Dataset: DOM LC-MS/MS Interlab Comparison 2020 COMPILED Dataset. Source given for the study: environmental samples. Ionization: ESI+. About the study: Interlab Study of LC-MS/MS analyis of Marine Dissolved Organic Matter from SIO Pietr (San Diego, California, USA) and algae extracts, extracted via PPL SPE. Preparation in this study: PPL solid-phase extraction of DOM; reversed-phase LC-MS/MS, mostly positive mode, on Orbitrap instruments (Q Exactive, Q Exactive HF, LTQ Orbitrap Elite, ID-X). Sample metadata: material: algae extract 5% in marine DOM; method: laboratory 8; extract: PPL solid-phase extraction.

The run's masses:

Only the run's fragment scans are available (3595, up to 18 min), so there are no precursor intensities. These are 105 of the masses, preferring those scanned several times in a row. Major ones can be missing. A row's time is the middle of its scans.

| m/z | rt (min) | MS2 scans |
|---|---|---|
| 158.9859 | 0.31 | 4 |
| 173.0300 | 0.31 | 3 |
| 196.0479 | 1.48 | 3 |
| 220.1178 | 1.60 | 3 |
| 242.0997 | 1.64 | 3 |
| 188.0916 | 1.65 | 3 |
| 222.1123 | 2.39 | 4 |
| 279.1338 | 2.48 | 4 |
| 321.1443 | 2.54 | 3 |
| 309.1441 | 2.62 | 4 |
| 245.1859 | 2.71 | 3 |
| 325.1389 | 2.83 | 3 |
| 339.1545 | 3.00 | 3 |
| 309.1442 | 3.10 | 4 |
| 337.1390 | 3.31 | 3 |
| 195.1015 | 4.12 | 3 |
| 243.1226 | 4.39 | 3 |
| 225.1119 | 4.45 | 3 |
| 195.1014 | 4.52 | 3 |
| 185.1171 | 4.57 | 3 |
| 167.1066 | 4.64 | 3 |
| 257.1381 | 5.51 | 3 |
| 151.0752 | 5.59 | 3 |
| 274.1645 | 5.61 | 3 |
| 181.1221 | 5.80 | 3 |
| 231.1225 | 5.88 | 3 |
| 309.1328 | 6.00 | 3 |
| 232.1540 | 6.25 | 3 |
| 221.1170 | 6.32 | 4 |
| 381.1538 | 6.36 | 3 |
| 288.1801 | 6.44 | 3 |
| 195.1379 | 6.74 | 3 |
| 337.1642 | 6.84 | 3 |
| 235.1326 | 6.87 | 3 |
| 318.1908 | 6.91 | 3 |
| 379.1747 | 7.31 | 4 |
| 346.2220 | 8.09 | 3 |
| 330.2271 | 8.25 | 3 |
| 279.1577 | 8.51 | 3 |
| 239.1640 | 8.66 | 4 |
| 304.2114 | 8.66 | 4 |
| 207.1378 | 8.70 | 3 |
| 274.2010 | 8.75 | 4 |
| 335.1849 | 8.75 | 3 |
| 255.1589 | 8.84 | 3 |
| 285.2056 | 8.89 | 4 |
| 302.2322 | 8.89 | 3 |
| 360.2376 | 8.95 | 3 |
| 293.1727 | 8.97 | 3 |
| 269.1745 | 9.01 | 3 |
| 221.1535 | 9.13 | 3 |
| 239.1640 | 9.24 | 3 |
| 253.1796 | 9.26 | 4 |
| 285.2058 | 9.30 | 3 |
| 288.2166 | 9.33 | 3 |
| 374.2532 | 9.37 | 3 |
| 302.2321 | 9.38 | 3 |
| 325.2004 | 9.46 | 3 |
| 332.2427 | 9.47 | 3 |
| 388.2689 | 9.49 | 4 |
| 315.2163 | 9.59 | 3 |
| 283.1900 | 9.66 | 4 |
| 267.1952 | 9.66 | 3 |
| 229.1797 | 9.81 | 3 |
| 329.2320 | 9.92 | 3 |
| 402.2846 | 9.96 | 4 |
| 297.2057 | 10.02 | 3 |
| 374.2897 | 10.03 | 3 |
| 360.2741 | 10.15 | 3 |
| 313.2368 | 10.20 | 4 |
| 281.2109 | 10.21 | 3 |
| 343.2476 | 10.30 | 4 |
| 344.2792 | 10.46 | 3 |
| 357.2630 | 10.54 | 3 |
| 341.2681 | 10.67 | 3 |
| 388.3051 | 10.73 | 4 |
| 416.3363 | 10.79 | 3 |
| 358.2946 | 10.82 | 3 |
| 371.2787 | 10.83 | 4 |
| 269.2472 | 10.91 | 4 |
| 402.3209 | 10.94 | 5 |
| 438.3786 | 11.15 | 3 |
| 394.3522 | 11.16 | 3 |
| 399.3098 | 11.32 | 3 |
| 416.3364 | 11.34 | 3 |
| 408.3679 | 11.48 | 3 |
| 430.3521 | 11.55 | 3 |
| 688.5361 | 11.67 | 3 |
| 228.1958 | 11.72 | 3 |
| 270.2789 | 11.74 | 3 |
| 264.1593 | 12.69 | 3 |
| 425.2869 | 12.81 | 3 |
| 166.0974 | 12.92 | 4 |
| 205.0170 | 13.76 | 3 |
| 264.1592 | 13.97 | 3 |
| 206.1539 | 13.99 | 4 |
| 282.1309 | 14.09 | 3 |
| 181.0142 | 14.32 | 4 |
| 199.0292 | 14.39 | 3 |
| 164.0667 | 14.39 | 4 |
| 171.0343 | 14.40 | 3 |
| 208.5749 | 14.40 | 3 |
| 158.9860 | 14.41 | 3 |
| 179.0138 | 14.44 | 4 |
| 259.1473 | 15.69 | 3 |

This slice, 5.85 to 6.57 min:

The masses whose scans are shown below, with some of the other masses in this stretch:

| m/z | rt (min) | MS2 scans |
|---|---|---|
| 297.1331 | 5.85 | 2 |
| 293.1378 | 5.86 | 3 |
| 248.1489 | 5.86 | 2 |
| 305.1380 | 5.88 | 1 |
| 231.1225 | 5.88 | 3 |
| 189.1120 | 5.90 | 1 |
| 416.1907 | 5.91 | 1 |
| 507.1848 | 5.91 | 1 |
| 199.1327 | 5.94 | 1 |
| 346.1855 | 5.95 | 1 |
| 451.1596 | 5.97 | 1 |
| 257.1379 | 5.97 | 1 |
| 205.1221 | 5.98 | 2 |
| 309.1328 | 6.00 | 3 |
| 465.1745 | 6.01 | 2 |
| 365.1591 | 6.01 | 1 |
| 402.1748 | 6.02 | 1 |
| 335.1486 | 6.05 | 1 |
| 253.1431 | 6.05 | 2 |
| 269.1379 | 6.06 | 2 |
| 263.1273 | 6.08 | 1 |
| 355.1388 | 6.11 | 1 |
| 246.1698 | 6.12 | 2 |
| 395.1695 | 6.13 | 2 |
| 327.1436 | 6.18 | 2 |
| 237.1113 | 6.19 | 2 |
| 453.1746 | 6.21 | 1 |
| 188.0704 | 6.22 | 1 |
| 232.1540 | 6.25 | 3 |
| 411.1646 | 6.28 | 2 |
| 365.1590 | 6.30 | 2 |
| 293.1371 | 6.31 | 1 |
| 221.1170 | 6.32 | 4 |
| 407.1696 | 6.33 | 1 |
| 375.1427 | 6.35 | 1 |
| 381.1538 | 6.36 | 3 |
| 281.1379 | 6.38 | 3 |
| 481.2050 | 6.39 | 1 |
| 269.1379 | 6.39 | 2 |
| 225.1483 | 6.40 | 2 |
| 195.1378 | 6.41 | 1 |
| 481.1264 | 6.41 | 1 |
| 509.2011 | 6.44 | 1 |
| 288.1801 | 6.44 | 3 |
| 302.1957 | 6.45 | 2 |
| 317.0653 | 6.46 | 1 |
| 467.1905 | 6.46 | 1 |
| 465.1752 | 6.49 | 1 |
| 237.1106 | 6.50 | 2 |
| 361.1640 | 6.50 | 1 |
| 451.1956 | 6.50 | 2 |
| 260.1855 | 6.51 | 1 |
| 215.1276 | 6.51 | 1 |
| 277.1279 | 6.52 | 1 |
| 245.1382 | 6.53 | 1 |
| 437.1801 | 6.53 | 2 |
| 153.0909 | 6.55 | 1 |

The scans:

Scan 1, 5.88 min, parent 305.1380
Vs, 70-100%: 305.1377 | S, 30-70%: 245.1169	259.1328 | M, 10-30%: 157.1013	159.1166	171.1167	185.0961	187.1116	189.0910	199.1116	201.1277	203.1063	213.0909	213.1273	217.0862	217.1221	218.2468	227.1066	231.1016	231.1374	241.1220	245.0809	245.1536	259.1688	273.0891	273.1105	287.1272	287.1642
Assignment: Composition C17H21O5+; not identified further.
Assigned peaks: m/z 305.1377 C17H21O5+ precursor; m/z 259.1328 C16H19O3+; m/z 245.1169 C15H17O3+; m/z 245.0809 C14H13O4+; m/z 241.1220 C16H17O2+; m/z 231.1016 C14H15O3+; m/z 227.1066 C15H15O2+; m/z 217.1221 C14H17O2+; m/z 217.0862 C13H13O3+; m/z 213.1273 C15H17O+; m/z 213.0909 C14H13O2+; m/z 203.1063 C13H15O2+; m/z 201.1277 C14H17O+; m/z 199.1116 C14H15O+; m/z 189.0910 C12H13O2+; m/z 187.1116 C13H15O+; m/z 185.0961 C13H13O+; m/z 171.1167 C13H15+; m/z 159.1166 C12H15+; m/z 157.1013 C12H13+

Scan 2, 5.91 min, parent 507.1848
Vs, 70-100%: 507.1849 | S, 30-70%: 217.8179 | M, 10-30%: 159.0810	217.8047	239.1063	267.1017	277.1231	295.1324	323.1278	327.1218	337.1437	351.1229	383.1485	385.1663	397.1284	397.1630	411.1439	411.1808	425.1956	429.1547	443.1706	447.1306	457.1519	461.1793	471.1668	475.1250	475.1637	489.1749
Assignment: Neutral losses: H2O to 489.1749, CH2O2 + H2O to 443.1706, C6H12O6 to 327.1218.

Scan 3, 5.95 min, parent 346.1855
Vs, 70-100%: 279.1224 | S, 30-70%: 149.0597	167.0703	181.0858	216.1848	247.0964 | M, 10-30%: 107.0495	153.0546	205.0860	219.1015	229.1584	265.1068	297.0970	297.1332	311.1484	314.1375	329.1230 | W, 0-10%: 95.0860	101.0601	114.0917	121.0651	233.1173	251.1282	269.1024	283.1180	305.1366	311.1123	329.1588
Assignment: C16H28NO7+; most likely C16H24O7 as [M+NH4]+. No structure assigned.
Assigned peaks: m/z 314.1375 C15H22O7+•; m/z 297.1332 C15H21O6+; m/z 283.1180 C14H19O6+; m/z 279.1224 C15H19O5+; m/z 269.1024 C13H17O6+; m/z 265.1068 C14H17O5+; m/z 251.1282 C14H19O4+; m/z 247.0964 C14H15O4+; m/z 233.1173 C14H17O3+; m/z 219.1015 C13H15O3+; m/z 181.0858 C10H13O3+; m/z 167.0703 C9H11O3+; m/z 153.0546 C8H9O3+; m/z 149.0597 C9H9O2+; m/z 121.0651 C8H9O+; m/z 107.0495 C7H7O+; m/z 101.0601 C5H9O2+; m/z 95.0860 C7H11+

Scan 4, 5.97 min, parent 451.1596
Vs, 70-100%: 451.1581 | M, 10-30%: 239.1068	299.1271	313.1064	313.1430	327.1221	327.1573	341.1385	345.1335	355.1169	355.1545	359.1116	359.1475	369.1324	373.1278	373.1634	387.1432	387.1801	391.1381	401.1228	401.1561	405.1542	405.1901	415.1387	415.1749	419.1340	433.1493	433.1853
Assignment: Composition C22H27O10+; not identified further.
Assigned peaks: m/z 451.1581 C22H27O10+ precursor; m/z 433.1493 C22H25O9+; m/z 419.1340 C21H23O9+; m/z 415.1387 C22H23O8+; m/z 405.1542 C21H25O8+; m/z 401.1228 C21H21O8+; m/z 373.1278 C20H21O7+; m/z 355.1545 C21H23O5+; m/z 345.1335 C19H21O6+; m/z 341.1385 C20H21O5+; m/z 239.1068 C16H15O2+

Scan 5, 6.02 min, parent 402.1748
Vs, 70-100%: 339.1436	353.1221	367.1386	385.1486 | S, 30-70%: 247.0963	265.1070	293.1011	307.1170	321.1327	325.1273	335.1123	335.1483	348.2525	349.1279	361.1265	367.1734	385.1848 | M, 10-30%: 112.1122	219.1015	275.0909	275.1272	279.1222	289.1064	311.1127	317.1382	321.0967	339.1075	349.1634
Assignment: Composition C18H28NO9+; not identified further.

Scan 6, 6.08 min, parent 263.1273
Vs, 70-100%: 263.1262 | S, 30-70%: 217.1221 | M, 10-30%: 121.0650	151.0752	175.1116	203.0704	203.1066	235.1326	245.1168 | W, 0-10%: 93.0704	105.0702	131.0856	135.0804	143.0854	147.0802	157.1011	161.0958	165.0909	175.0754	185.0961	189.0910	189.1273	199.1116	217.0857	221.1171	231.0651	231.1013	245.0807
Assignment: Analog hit: Terrecyclic Acid | C=C1C(=O)CC2C3CCC(C(=O)O)C12CC3(C)C | [M+H]+ | delta +13.9793 | +O -H2. Formula C15H18O4, [M+H]+. The scaffold is a hypothesis.
Assigned peaks: m/z 263.1262 C15H19O4+ precursor; m/z 245.1168 C15H17O3+; m/z 235.1326 C14H19O3+; m/z 221.1171 C13H17O3+; m/z 217.1221 C14H17O2+; m/z 203.1066 C13H15O2+; m/z 199.1116 C14H15O+; m/z 189.1273 C13H17O+; m/z 189.0910 C12H13O2+; m/z 185.0961 C13H13O+; m/z 175.1116 C12H15O+; m/z 175.0754 C11H11O2+; m/z 165.0909 C10H13O2+; m/z 161.0958 C11H13O+; m/z 157.1011 C12H13+; m/z 151.0752 C9H11O2+; m/z 147.0802 C10H11O+; m/z 143.0854 C11H11+; m/z 135.0804 C9H11O+; m/z 131.0856 C10H11+; m/z 121.0650 C8H9O+; m/z 105.0702 C8H9+; m/z 93.0704 C7H9+

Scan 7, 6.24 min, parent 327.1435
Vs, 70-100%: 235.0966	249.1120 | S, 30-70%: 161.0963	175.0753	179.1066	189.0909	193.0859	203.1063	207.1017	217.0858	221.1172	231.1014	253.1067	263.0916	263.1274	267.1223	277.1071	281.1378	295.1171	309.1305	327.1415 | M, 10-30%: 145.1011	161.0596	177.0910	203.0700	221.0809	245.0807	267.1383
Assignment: C16H23O7+; most likely C16H22O7 as [M+H]+. No structure assigned.
Assigned peaks: m/z 327.1415 C16H23O7+ precursor; m/z 277.1071 C15H17O5+; m/z 267.1223 C14H19O5+; m/z 263.1274 C15H19O4+; m/z 263.0916 C14H15O5+; m/z 253.1067 C13H17O5+; m/z 249.1120 C14H17O4+; m/z 245.0807 C14H13O4+; m/z 235.0966 C13H15O4+; m/z 231.1014 C14H15O3+; m/z 221.1172 C13H17O3+; m/z 221.0809 C12H13O4+; m/z 217.0858 C13H13O3+; m/z 207.1017 C12H15O3+; m/z 203.1063 C13H15O2+; m/z 193.0859 C11H13O3+; m/z 189.0909 C12H13O2+; m/z 179.1066 C11H15O2+; m/z 177.0910 C11H13O2+; m/z 175.0753 C11H11O2+; m/z 161.0963 C11H13O+; m/z 161.0596 C10H9O2+; m/z 145.1011 C11H13+

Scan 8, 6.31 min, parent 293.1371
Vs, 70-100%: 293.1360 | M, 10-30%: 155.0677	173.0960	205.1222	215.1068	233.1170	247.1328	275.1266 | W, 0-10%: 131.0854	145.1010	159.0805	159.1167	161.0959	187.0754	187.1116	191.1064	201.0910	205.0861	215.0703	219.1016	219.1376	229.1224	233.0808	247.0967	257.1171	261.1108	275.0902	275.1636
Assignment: Neutral losses: H2O to 275.1266, CH4O to 261.1108, CH2O2 to 247.1328, C2H4O2 to 233.1170. Small ions: 173.0960 C12H13O+, 159.1167 C12H15+, 145.1010 C11H13+, 131.0854 C10H11+.

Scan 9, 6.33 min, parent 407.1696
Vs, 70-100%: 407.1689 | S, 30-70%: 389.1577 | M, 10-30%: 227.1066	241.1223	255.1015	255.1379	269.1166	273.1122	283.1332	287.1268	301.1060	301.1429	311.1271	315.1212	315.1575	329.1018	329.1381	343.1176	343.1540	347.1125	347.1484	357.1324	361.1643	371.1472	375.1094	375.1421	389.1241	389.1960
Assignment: C21H27O8+; most likely C21H26O8 as [M+H]+. No structure assigned.
Assigned peaks: m/z 407.1689 C21H27O8+ precursor; m/z 361.1643 C20H25O6+; m/z 347.1125 C18H19O7+; m/z 343.1540 C20H23O5+; m/z 343.1176 C19H19O6+; m/z 329.1381 C19H21O5+; m/z 329.1018 C18H17O6+; m/z 283.1332 C18H19O3+; m/z 273.1122 C16H17O4+; m/z 255.1379 C17H19O2+; m/z 255.1015 C16H15O3+; m/z 241.1223 C16H17O2+; m/z 227.1066 C15H15O2+

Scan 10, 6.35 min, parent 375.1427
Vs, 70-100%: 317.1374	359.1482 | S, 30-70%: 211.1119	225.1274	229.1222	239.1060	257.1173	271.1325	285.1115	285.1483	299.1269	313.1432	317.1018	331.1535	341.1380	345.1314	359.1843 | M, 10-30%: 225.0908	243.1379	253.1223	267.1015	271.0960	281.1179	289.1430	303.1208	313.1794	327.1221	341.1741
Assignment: Ion formula probably C20H23O7+. May be an in-source fragment.
Assigned peaks: m/z 317.1018 C17H17O6+; m/z 313.1432 C19H21O4+; m/z 289.1430 C17H21O4+; m/z 285.1483 C18H21O3+; m/z 281.1179 C18H17O3+; m/z 271.1325 C17H19O3+; m/z 271.0960 C16H15O4+; m/z 267.1015 C17H15O3+; m/z 257.1173 C16H17O3+; m/z 253.1223 C17H17O2+; m/z 243.1379 C16H19O2+; m/z 229.1222 C15H17O2+; m/z 225.1274 C16H17O+; m/z 225.0908 C15H13O2+; m/z 211.1119 C15H15O+

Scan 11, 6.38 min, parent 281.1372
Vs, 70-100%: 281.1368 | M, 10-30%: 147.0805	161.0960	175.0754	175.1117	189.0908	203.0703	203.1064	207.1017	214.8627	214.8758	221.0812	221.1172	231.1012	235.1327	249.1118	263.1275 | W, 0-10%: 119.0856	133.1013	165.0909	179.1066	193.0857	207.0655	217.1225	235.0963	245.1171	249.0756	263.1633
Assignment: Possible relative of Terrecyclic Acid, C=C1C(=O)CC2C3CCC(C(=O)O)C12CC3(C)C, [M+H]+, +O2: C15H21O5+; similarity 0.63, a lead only. Neutral losses: H2O to 263.1275, CH4O to 249.1118, CH2O2 to 235.1327, C2H4O2 to 221.1172. Small ions: 161.0960 C11H13O+, 133.1013 C10H13+, 119.0856 C9H11+.

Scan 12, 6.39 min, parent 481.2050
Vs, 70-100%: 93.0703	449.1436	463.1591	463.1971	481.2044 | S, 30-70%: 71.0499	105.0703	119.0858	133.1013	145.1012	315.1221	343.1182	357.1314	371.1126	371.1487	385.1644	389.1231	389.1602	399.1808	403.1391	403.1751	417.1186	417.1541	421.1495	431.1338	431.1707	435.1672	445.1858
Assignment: C24H33O10+; most likely C24H32O10 as [M+H]+. No structure assigned. This scan alone may not settle the call.
Assigned peaks: m/z 481.2044 C24H33O10+ precursor; m/z 463.1971 C24H31O9+; m/z 445.1858 C24H29O8+; m/z 431.1707 C23H27O8+; m/z 421.1495 C21H25O9+; m/z 417.1541 C22H25O8+; m/z 403.1751 C22H27O7+; m/z 403.1391 C21H23O8+; m/z 399.1808 C23H27O6+; m/z 389.1602 C21H25O7+; m/z 385.1644 C22H25O6+; m/z 371.1487 C21H23O6+; m/z 145.1012 C11H13+; m/z 133.1013 C10H13+; m/z 119.0858 C9H11+; m/z 105.0703 C8H9+; m/z 93.0703 C7H9+; m/z 71.0499 C4H7O+

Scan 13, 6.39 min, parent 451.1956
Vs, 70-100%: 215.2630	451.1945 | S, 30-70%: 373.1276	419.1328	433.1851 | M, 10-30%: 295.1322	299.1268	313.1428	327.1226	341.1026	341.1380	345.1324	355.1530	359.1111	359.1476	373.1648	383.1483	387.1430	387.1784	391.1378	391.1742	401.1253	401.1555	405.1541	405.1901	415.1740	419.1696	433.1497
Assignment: Ion formula probably C23H31O9+.

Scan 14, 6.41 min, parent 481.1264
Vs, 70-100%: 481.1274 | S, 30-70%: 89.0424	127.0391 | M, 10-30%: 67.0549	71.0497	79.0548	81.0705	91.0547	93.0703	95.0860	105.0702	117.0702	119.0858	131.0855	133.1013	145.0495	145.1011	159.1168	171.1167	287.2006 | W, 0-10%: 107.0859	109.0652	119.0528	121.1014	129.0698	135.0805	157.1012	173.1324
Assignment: Tentative formulas, best first: C21H25N2O9S+ 0.11. Small ions: 173.1324 C13H17+, 171.1167 C13H15+, 159.1168 C12H15+, 157.1012 C12H13+, 145.1011 C11H13+, 145.0495 C6H9O4+, 135.0805 C9H11O+, 133.1013 C10H13+, 131.0855 C10H11+, 129.0698 C10H9+, 127.0391 C6H7O3+, 121.1014 C9H13+, 119.0858 C9H11+, 117.0702 C9H9+, 109.0652 C7H9O+, 107.0859 C8H11+, 105.0702 C8H9+, 95.0860 C7H11+, 93.0703 C7H9+, 91.0547 C7H7+, 81.0705 C6H9+, 79.0548 C6H7+, 71.0497 C4H7O+. Commonly read as 91.0547 (benzyl or tropylium), though other structures fit.

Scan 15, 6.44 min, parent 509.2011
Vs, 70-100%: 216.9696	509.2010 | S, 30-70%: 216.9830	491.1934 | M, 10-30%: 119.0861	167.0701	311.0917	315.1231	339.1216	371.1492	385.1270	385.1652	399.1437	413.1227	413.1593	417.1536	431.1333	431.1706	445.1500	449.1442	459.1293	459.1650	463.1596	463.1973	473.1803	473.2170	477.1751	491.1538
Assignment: C25H33O11+; most likely C25H32O11 as [M+H]+. No structure assigned.
Assigned peaks: m/z 509.2010 C25H33O11+ precursor; m/z 491.1934 C25H31O10+; m/z 477.1751 C24H29O10+; m/z 473.1803 C25H29O9+; m/z 463.1973 C24H31O9+; m/z 463.1596 C23H27O10+; m/z 459.1650 C24H27O9+; m/z 449.1442 C22H25O10+; m/z 445.1500 C23H25O9+; m/z 431.1706 C23H27O8+; m/z 431.1333 C22H23O9+; m/z 413.1593 C23H25O7+; m/z 413.1227 C22H21O8+; m/z 399.1437 C22H23O7+; m/z 385.1652 C22H25O6+; m/z 371.1492 C21H23O6+; m/z 315.1231 C18H19O5+; m/z 167.0701 C9H11O3+; m/z 119.0861 C9H11+

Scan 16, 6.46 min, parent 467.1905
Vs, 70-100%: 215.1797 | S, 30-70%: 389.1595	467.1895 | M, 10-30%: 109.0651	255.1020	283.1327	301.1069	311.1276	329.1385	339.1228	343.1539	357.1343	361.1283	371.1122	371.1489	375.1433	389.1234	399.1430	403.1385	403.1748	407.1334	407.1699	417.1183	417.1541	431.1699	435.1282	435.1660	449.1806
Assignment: C23H31O10+; most likely C23H30O10 as [M+H]+. No structure assigned.
Assigned peaks: m/z 467.1895 C23H31O10+ precursor; m/z 449.1806 C23H29O9+; m/z 435.1660 C22H27O9+; m/z 431.1699 C23H27O8+; m/z 417.1541 C22H25O8+; m/z 407.1699 C21H27O8+; m/z 407.1334 C20H23O9+; m/z 403.1748 C22H27O7+; m/z 403.1385 C21H23O8+; m/z 389.1595 C21H25O7+; m/z 389.1234 C20H21O8+; m/z 371.1489 C21H23O6+; m/z 371.1122 C20H19O7+; m/z 361.1283 C19H21O7+; m/z 357.1343 C20H21O6+; m/z 343.1539 C20H23O5+; m/z 339.1228 C20H19O5+; m/z 329.1385 C19H21O5+; m/z 301.1069 C17H17O5+; m/z 283.1327 C18H19O3+; m/z 255.1020 C16H15O3+; m/z 215.1797 C16H23+; m/z 109.0651 C7H9O+

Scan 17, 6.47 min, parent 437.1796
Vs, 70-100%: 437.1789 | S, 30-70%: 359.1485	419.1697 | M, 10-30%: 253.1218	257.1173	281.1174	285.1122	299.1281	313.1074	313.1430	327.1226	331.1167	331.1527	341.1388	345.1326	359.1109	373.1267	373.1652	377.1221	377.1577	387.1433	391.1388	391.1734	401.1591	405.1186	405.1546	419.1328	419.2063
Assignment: C22H29O9+; most likely C22H28O9 as [M+H]+. No structure assigned.
Assigned peaks: m/z 437.1789 C22H29O9+ precursor; m/z 419.1697 C22H27O8+; m/z 405.1546 C21H25O8+; m/z 401.1591 C22H25O7+; m/z 391.1388 C20H23O8+; m/z 373.1652 C21H25O6+; m/z 341.1388 C20H21O5+; m/z 327.1226 C19H19O5+; m/z 313.1430 C19H21O4+; m/z 299.1281 C18H19O4+; m/z 285.1122 C17H17O4+; m/z 257.1173 C16H17O3+; m/z 253.1218 C17H17O2+

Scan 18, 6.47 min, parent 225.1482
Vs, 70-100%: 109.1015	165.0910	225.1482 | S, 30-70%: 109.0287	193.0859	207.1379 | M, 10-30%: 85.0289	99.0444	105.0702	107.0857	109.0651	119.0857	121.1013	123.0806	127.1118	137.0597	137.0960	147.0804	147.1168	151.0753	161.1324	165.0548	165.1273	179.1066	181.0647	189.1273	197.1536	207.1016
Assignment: C13H21O3+; most likely C13H20O3 as [M+H]+. No structure assigned.
Assigned peaks: m/z 225.1482 C13H21O3+ precursor; m/z 207.1379 C13H19O2+; m/z 197.1536 C12H21O2+; m/z 189.1273 C13H17O+; m/z 179.1066 C11H15O2+; m/z 165.1273 C11H17O+; m/z 165.0910 C10H13O2+; m/z 161.1324 C12H17+; m/z 151.0753 C9H11O2+; m/z 147.1168 C11H15+; m/z 147.0804 C10H11O+; m/z 137.0960 C9H13O+; m/z 137.0597 C8H9O2+; m/z 127.1118 C8H15O+; m/z 123.0806 C8H11O+; m/z 121.1013 C9H13+; m/z 119.0857 C9H11+; m/z 109.1015 C8H13+; m/z 109.0651 C7H9O+; m/z 109.0287 C6H5O2+; m/z 107.0857 C8H11+; m/z 105.0702 C8H9+; m/z 99.0444 C5H7O2+; m/z 85.0289 C4H5O2+

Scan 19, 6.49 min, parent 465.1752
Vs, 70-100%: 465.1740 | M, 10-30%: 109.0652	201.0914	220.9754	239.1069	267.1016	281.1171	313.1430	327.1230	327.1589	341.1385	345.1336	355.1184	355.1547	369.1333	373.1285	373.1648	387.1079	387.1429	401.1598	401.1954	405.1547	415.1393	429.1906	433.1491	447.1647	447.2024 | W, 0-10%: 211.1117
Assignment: C23H29O10+; most likely C23H28O10 as [M+H]+. No structure assigned.
Assigned peaks: m/z 465.1740 C23H29O10+ precursor; m/z 447.1647 C23H27O9+; m/z 433.1491 C22H25O9+; m/z 415.1393 C22H23O8+; m/z 405.1547 C21H25O8+; m/z 401.1598 C22H25O7+; m/z 387.1079 C20H19O8+; m/z 373.1648 C21H25O6+; m/z 373.1285 C20H21O7+; m/z 369.1333 C21H21O6+; m/z 355.1547 C21H23O5+; m/z 355.1184 C20H19O6+; m/z 345.1336 C19H21O6+; m/z 341.1385 C20H21O5+; m/z 327.1589 C20H23O4+; m/z 327.1230 C19H19O5+; m/z 313.1430 C19H21O4+; m/z 281.1171 C18H17O3+; m/z 267.1016 C17H15O3+; m/z 239.1069 C16H15O2+; m/z 211.1117 C15H15O+; m/z 201.0914 C13H13O2+; m/z 109.0652 C7H9O+

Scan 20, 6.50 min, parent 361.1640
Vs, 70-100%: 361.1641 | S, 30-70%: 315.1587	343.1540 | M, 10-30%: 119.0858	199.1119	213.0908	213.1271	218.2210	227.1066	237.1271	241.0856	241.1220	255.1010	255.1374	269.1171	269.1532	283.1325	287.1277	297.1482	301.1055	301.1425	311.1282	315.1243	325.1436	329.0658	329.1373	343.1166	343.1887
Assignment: C20H25O6+; most likely C20H24O6 as [M+H]+. No structure assigned.
Assigned peaks: m/z 361.1641 C20H25O6+ precursor; m/z 343.1540 C20H23O5+; m/z 325.1436 C20H21O4+; m/z 315.1587 C19H23O4+; m/z 311.1282 C19H19O4+; m/z 297.1482 C19H21O3+; m/z 287.1277 C17H19O4+; m/z 283.1325 C18H19O3+; m/z 269.1532 C18H21O2+; m/z 269.1171 C17H17O3+; m/z 255.1010 C16H15O3+; m/z 241.1220 C16H17O2+; m/z 241.0856 C15H13O3+; m/z 237.1271 C17H17O+; m/z 227.1066 C15H15O2+; m/z 213.1271 C15H17O+; m/z 213.0908 C14H13O2+; m/z 199.1119 C14H15O+; m/z 119.0858 C9H11+

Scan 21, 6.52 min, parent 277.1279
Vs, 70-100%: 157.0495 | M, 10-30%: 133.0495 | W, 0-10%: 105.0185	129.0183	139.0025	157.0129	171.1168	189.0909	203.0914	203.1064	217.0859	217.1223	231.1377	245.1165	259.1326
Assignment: [M+H]+ of C12H20O7; probably Triethyl citrate, CCOC(=O)CC(O)(CC(=O)OCC)C(=O)OCC or a near isomer.
Chance of each structure for C12H20O7 [M+H]+: 29% Triethyl citrate, CCOC(=O)CC(O)(CC(=O)OCC)C(=O)OCC; 3% diethyl 3-hydroxy-3-(2-methoxyacetyl)pentanedioate, CCOC(=O)CC(O)(CC(=O)OCC)C(=O)COC; 68% none of these
Assigned peaks: m/z 203.0914 C9H15O5+; m/z 157.0495 C7H9O4+; m/z 133.0495 C5H9O4+; m/z 129.0183 C5H5O4+; m/z 105.0185 C3H5O4+

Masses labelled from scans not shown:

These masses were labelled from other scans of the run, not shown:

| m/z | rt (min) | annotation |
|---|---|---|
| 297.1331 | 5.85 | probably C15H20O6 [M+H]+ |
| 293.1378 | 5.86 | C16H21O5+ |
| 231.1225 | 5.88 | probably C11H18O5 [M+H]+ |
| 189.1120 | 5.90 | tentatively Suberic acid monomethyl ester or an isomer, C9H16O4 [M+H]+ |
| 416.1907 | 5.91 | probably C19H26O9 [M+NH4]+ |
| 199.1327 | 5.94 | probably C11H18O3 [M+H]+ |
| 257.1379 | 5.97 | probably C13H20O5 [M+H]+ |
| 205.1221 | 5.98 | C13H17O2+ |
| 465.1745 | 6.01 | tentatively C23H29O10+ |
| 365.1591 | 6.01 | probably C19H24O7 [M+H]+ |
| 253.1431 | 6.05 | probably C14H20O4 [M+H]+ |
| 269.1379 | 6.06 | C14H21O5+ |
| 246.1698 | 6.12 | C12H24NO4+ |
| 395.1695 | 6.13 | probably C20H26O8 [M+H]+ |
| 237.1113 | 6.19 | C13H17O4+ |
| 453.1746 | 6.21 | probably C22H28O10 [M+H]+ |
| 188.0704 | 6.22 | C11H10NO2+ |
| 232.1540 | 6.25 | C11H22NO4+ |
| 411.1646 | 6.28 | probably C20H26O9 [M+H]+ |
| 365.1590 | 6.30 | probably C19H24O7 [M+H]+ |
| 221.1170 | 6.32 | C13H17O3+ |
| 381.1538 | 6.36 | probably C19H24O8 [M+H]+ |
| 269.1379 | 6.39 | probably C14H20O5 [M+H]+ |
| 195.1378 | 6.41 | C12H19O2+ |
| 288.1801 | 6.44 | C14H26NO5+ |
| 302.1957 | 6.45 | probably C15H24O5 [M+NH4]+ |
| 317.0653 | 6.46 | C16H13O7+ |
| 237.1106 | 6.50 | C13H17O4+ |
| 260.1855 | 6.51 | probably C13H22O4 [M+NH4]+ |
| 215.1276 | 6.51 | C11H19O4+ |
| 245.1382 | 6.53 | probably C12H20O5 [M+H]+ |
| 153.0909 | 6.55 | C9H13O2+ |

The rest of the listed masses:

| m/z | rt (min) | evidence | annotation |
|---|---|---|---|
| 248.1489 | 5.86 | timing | probably [M+NH4]+ of the molecule that gives 231.1225 (C11H18O5) |
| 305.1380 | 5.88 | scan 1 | C17H21O5+ |
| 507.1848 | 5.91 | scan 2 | no label |
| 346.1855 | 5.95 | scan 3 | probably C16H24O7 [M+NH4]+ |
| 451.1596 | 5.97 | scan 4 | C22H27O10+ |
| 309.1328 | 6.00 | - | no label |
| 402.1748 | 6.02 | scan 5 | probably C18H28NO9+ |
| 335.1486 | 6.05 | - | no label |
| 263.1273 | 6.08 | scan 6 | probably C15H18O4 [M+H]+ |
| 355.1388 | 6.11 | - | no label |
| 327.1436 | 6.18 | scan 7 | probably C16H22O7 [M+H]+ |
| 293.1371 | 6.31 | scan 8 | no label |
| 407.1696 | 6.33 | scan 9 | probably C21H26O8 [M+H]+ |
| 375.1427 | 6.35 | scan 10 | tentatively C20H23O7+ |
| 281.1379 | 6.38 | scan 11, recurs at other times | no label (perhaps background, or a peak's tail) |
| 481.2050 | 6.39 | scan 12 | probably C24H32O10 [M+H]+ |
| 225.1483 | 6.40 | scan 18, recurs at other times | probably C13H20O3 [M+H]+ (perhaps background, or a peak's tail) |
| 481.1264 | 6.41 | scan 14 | no label |
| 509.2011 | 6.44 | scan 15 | probably C25H32O11 [M+H]+ |
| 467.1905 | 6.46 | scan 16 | probably C23H30O10 [M+H]+ |
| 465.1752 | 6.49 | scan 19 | probably C23H28O10 [M+H]+ |
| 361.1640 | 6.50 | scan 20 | probably C20H24O6 [M+H]+ |
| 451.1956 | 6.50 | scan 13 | tentatively C23H31O9+ |
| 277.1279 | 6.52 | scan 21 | likely Triethyl citrate or an isomer, C12H20O7 [M+H]+, usually a lab contaminant |
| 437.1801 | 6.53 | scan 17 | probably C22H28O9 [M+H]+ |

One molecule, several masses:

- At 5.88 min, 2 masses probably come from one molecule, C11H18O5: 231.1225 [M+H]+ and 248.1489 [M+NH4]+.